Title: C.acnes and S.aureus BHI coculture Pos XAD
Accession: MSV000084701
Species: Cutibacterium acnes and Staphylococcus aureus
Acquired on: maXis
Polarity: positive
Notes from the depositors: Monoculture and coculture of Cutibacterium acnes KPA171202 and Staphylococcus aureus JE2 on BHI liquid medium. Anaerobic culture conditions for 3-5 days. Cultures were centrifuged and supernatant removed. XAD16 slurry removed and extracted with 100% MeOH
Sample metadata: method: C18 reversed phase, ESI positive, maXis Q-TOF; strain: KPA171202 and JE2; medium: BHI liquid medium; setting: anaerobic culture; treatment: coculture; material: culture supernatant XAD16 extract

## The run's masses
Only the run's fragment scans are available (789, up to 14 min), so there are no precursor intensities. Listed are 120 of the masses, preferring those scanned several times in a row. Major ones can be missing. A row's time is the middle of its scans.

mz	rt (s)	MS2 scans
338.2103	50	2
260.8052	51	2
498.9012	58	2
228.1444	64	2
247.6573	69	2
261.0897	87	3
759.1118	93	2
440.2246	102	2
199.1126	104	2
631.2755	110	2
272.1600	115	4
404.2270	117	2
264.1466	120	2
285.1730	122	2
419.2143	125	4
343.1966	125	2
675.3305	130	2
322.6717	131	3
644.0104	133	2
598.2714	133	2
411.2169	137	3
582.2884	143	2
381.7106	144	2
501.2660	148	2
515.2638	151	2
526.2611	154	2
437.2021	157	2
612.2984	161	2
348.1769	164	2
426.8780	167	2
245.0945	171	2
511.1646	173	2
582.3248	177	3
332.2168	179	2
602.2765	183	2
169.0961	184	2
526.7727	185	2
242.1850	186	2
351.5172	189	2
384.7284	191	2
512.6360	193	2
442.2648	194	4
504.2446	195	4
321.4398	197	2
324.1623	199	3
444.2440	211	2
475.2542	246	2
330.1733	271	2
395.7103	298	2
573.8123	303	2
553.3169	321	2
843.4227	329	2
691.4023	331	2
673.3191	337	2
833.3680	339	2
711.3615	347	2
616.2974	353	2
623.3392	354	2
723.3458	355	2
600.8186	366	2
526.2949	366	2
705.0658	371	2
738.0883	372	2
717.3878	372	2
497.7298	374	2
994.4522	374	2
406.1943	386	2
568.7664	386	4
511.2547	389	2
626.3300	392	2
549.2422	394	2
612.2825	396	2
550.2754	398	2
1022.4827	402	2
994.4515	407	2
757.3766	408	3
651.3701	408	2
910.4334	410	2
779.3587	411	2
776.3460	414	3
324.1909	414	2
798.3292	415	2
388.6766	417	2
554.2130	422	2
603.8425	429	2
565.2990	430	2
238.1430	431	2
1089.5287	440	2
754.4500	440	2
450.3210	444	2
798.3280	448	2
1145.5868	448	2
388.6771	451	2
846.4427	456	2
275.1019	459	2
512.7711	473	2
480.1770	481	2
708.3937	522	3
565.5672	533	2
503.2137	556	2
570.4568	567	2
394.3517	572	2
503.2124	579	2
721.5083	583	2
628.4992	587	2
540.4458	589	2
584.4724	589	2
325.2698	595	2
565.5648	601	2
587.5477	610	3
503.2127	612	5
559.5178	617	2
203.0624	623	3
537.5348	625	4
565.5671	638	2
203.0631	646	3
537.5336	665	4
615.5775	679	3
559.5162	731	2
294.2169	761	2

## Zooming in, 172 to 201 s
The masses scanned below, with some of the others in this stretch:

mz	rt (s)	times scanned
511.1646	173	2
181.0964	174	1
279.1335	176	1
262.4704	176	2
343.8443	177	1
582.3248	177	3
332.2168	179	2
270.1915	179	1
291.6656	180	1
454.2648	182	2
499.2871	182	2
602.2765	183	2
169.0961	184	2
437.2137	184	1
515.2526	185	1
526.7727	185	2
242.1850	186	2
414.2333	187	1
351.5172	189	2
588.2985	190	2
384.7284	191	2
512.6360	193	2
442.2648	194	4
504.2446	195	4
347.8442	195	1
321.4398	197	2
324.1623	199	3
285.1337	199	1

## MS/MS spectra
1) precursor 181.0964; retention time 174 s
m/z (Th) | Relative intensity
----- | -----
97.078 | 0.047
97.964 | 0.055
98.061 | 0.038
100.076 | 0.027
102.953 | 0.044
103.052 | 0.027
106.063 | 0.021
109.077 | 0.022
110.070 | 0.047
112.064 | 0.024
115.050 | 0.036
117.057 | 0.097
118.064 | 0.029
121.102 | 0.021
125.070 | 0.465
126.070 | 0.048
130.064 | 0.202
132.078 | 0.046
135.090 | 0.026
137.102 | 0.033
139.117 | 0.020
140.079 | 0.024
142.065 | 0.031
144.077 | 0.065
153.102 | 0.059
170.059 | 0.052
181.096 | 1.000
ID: Tentative composition C9H13N2O2+.
Assigned peaks:
  100.076 C5H10NO+
  115.050 C4H7N2O2+
  117.057 C8H7N+•
  125.070 C6H9N2O+
  153.102 C8H13N2O+
  181.096 precursor

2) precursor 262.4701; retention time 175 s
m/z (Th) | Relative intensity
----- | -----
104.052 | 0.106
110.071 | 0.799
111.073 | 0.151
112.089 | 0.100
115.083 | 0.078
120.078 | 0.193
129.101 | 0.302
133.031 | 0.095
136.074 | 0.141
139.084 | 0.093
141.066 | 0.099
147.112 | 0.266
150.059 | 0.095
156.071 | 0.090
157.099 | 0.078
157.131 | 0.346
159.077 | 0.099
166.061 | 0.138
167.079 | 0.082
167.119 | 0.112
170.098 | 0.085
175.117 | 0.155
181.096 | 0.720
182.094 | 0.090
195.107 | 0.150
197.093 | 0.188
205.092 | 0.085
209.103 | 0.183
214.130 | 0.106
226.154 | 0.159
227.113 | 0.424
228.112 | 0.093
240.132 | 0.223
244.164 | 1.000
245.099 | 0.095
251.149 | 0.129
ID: Unassigned.

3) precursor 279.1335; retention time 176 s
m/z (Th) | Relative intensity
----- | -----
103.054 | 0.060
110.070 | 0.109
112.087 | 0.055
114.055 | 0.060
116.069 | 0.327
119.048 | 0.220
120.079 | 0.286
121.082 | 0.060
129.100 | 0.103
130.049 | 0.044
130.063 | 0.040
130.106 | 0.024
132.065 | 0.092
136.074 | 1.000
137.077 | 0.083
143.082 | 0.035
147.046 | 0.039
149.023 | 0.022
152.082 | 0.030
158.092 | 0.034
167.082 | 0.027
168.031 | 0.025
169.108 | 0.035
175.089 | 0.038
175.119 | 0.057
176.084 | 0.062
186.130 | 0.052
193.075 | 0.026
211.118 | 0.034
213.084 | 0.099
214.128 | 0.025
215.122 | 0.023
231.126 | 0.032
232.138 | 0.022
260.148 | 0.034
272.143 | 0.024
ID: [M+H]+ of C14H18N2O4; probably tyrosyl-proline, NC(Cc1ccc(O)cc1)C(=O)N1CCCC1C(=O)O or a near isomer. Class: Carboxylic acids and derivatives. This scan alone may not settle the call.
Assigned peaks:
  103.054 C8H7+
  114.055 C5H8NO2+
  119.048 C8H7O+
  130.049 C5H8NO3+
  132.065 C5H10NO3+
  136.074 C8H10NO+
Ranked candidates for C14H18N2O4 [M+H]+:
  tyrosyl-proline, NC(Cc1ccc(O)cc1)C(=O)N1CCCC1C(=O)O (0.45)
  none of these (0.55)

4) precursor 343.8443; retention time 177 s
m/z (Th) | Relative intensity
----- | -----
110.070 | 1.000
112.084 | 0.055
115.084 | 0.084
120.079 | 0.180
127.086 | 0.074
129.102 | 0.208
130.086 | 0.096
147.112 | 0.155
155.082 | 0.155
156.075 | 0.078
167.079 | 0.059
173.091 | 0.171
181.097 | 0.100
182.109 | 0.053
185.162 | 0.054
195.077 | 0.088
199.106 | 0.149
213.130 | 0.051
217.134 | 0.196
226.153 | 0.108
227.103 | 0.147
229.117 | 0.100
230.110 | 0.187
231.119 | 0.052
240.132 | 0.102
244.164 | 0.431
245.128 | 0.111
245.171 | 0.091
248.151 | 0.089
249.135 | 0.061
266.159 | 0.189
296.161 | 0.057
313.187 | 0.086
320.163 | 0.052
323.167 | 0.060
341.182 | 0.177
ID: Low-mass fragments fit 110.070 C5H8N3+.

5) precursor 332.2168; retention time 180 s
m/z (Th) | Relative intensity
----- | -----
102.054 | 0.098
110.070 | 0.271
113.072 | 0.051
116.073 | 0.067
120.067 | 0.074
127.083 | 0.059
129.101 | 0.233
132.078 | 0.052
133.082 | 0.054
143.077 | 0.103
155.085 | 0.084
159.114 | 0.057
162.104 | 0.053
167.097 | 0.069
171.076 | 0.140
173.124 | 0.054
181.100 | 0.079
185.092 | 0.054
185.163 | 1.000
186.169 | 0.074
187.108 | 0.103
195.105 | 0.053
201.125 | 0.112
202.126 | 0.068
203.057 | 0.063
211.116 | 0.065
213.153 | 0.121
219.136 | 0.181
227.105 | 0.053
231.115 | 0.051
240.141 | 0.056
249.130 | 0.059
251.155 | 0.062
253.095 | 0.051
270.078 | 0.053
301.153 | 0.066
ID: Tentative composition C15H30N3O5+.
Assigned peaks:
  102.054 C4H8NO2+
  129.101 C6H13N2O+
  155.085 C12H11+
  171.076 C7H11N2O3+
  181.100 C14H13+
  185.092 C8H13N2O3+
  185.163 C10H21N2O+
  187.108 C8H15N2O3+
  201.125 C12H15N3+•
Ranked candidates for C15H29N3O5 [M+H]+:
  Thr-Val-Leu, CC(C)CC(NC(=O)C(NC(=O)C(N)C(C)O)C(C)C)C(=O)O (0.14)
  Thr-Val-Ile, CCC(C)C(NC(=O)C(NC(=O)C(N)C(C)O)C(C)C)C(=O)O (0.06)
  Leu-Val-Thr, CC(C)CC(N)C(=O)NC(C(=O)NC(C(=O)O)C(C)O)C(C)C (0.05)
  none of these (0.75)

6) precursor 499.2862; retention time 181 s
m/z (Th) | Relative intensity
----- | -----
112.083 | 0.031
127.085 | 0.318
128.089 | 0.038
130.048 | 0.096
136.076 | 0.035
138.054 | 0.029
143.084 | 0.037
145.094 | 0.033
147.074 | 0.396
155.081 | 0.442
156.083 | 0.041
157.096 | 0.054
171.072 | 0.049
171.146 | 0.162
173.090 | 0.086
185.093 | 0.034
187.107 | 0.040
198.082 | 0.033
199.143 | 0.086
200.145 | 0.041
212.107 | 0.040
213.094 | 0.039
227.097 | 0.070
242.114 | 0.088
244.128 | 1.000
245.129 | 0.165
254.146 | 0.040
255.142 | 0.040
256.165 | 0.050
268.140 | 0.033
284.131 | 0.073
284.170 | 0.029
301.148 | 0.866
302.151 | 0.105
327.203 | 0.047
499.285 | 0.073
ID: C22H39N6O7+; most likely C22H38N6O7 as [M+H]+. No structure assigned. Class: Polypeptides.
Assigned peaks:
  155.081 C7H11N2O2+
  157.096 C7H13N2O2+
  199.143 C10H19N2O2+
  212.107 C14H14NO+
  227.097 C5H15N4O6+
  244.128 C10H18N3O4+
  254.146 C7H20N5O5+
  255.142 C10H23O7+
  256.165 C12H22N3O3+
  301.148 C12H21N4O5+
  327.203 C15H27N4O4+
  499.285 precursor
Ranked candidates for C22H38N6O7 [M+H]+:
  CC(C)C(N)C(=O)NC(C(=O)NCC(=O)N1CCCC1C(=O)NC(CCC(N)=O)C(=O)O)C(C)C (in silico) (0.17)
  none of these (0.83)

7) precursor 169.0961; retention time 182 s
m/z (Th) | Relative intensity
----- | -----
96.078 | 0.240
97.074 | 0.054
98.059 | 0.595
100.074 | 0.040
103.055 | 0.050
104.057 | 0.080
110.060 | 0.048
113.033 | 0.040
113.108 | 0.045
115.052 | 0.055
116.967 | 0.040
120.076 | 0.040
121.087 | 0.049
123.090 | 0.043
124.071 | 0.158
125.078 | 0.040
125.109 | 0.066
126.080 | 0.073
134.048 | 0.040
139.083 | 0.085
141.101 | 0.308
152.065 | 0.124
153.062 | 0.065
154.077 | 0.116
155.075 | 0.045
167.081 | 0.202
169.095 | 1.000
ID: Ion formula C8H13N2O2+; adduct and structure open. This scan alone may not settle the call.

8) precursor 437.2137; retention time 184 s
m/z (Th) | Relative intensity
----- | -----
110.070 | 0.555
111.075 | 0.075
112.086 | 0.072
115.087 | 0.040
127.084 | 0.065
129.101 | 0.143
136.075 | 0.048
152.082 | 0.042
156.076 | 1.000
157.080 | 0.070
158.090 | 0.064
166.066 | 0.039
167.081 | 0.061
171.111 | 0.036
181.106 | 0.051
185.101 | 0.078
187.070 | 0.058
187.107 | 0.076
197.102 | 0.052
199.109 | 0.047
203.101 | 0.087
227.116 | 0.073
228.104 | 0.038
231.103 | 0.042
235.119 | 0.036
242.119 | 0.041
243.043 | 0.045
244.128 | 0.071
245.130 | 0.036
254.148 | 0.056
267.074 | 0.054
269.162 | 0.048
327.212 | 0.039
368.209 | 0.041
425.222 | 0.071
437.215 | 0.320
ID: Tentative composition C19H29N6O6+. This scan alone may not settle the call.
Assigned peaks:
  110.070 C5H8N3+
  112.086 C5H10N3+
  115.087 C5H11N2O+
  129.101 C6H13N2O+
  136.075 C8H10NO+
  152.082 C7H10N3O+
  156.076 C6H10N3O2+
  167.081 C8H11N2O2+
  181.106 C7H17O5+
  187.070 C7H11N2O4+
  187.107 C8H15N2O3+
  227.116 C14H15N2O+
  244.128 C10H18N3O4+
  254.148 C12H20N3O3+
  437.215 precursor

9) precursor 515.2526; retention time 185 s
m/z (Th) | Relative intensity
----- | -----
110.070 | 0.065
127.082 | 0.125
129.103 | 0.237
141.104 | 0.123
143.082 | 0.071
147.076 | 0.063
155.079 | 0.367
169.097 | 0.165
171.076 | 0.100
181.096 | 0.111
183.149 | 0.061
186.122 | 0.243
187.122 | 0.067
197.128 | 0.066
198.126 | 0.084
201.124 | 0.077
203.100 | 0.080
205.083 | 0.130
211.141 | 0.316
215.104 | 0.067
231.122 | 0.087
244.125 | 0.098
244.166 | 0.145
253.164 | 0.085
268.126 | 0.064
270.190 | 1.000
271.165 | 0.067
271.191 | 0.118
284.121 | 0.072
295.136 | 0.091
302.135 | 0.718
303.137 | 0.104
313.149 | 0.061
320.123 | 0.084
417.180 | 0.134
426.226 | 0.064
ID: Low-mass fragments fit 171.076 C7H11N2O3+, 129.103 C6H13N2O+, 110.070 C5H8N3+.

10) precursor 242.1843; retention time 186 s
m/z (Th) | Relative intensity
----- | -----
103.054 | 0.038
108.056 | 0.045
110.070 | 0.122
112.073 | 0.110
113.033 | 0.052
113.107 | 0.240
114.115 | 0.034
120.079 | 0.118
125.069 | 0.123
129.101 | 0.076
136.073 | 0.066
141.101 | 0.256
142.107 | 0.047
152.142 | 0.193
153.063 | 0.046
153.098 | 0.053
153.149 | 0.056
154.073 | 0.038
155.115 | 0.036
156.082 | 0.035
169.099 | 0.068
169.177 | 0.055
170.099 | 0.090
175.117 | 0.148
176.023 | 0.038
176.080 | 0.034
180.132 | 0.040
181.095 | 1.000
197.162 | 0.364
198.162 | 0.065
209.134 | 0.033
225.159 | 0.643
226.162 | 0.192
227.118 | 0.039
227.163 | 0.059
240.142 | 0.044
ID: Precursor loses CH3NO to 197.162. Low-mass fragments fit 113.107 C6H13N2+, 110.070 C5H8N3+.

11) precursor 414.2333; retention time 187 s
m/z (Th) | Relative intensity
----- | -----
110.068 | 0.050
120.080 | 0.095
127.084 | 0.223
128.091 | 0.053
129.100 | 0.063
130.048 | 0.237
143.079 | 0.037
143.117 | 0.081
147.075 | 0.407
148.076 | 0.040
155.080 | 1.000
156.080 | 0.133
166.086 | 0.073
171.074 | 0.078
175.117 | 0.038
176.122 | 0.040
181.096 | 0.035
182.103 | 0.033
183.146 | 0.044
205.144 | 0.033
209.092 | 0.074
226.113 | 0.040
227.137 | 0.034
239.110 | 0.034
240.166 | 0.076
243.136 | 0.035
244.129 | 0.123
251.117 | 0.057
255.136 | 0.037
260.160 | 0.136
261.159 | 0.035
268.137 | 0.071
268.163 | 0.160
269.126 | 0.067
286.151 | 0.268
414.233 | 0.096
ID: [M+H]+ of C18H31N5O6; a weak lead is CC(C)CC(NC(=O)CNC(=O)C1CCCN1)C(=O)NC(CCC(N)=O)C(=O)O or something close to it.
Assigned peaks:
  120.080 C8H10N+
  143.117 C7H15N2O+
  147.075 C5H11N2O3+
  155.080 C5H9N5O+•
  166.086 C9H12NO2+
  209.092 C10H13N2O3+
  226.113 C5H16N5O5+
  240.166 C7H22N5O4+
  244.129 C10H18N3O4+
  251.117 C16H15N2O+
  260.160 C11H22N3O4+
  268.163 C13H22N3O3+
  286.151 C11H20N5O4+
  414.233 precursor
Ranked candidates for C18H31N5O6 [M+H]+:
  CC(C)CC(NC(=O)CNC(=O)C1CCCN1)C(=O)NC(CCC(N)=O)C(=O)O (0.19)
  CCC(C)C(NC(=O)CNC(=O)C1CCCN1)C(=O)NC(CCC(N)=O)C(=O)O (in silico) (0.05)
  none of these (0.76)

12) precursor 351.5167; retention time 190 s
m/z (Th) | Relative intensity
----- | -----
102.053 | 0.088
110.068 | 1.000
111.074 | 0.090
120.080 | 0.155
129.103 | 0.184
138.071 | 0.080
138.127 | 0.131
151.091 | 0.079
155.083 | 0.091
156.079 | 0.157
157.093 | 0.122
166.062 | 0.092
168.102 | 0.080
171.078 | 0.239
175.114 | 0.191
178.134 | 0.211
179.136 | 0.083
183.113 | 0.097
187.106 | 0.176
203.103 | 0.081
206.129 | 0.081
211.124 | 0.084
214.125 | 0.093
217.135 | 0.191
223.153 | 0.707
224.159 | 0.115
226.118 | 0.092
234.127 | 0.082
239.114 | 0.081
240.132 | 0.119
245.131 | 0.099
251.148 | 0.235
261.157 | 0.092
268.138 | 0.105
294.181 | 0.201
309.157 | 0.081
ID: Low-mass fragments fit 138.127 C9H16N+, 120.080 C8H10N+.

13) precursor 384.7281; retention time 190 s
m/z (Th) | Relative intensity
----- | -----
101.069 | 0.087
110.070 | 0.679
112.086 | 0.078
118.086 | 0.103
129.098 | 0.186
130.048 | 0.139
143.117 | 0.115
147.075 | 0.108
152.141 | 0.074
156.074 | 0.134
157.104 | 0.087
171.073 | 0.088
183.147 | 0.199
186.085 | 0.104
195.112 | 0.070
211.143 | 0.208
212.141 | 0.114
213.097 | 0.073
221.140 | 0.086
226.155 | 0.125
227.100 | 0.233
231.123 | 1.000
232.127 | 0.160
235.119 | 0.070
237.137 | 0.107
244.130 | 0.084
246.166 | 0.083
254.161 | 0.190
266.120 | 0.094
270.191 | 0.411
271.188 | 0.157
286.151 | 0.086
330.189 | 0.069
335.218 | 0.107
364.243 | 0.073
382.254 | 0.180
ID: Low-mass fragments fit 147.075 C5H11N2O3+, 118.086 C5H12NO2+, 112.086 C5H10N3+.

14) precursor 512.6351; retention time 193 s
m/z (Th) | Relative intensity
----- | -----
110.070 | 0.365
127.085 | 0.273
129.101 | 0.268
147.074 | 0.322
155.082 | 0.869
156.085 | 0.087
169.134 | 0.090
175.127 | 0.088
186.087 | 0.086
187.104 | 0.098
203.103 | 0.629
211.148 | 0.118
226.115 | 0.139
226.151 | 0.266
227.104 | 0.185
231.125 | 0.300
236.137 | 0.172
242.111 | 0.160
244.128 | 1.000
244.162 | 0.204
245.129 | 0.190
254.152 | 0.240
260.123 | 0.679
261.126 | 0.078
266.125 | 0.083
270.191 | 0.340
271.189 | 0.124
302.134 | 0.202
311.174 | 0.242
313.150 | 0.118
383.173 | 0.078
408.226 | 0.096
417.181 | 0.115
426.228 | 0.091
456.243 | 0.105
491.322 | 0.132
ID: Low-mass fragments fit 169.134 C9H17N2O+, 110.070 C5H8N3+.

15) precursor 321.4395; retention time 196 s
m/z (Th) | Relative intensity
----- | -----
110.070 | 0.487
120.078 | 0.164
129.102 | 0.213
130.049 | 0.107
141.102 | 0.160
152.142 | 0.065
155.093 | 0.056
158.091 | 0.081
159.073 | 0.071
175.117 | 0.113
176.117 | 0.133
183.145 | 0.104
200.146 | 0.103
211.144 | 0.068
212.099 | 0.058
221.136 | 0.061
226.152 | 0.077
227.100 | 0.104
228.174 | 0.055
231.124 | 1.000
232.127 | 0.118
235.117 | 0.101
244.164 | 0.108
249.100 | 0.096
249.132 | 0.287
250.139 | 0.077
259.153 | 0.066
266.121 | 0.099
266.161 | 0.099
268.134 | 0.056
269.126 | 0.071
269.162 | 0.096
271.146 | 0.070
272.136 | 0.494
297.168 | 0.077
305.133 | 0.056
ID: Low-mass fragments fit 110.070 C5H8N3+.

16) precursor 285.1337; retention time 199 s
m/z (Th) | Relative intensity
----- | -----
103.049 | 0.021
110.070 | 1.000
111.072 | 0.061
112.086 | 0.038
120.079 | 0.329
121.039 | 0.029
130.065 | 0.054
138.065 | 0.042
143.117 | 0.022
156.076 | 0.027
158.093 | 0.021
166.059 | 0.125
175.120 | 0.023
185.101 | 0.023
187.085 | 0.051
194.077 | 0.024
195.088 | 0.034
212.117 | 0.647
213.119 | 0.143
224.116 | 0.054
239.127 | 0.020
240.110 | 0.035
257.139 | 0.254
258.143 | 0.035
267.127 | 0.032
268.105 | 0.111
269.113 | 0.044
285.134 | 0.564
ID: Precursor loses CO to 257.139. Low-mass fragments fit 130.065 C9H8N+.

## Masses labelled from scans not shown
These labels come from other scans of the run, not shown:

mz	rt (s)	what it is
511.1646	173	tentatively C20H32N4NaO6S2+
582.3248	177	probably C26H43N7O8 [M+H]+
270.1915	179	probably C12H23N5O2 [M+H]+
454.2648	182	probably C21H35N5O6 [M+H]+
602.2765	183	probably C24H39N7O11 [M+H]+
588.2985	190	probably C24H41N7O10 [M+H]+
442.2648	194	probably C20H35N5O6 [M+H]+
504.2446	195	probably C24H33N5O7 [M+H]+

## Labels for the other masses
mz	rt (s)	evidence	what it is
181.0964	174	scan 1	tentatively C9H13N2O2+
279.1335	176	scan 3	likely tyrosyl-proline or an isomer, C14H18N2O4 [M+H]+
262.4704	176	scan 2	no label
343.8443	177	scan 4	no label
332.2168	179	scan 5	tentatively C15H30N3O5+
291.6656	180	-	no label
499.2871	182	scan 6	probably C22H38N6O7 [M+H]+
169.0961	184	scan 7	probably C8H13N2O2+
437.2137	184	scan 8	tentatively C19H29N6O6+
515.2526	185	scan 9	no label
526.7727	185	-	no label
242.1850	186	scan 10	no label
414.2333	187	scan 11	tentatively CC(C)CC(NC(=O)CNC(=O)C1CCCN1)C(=O)NC(CCC(N)=O)C(=O)O or an isomer, C18H31N5O6 [M+H]+
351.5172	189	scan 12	no label
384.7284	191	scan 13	no label
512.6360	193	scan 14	no label
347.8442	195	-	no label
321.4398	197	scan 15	no label
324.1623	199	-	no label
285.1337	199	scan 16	no label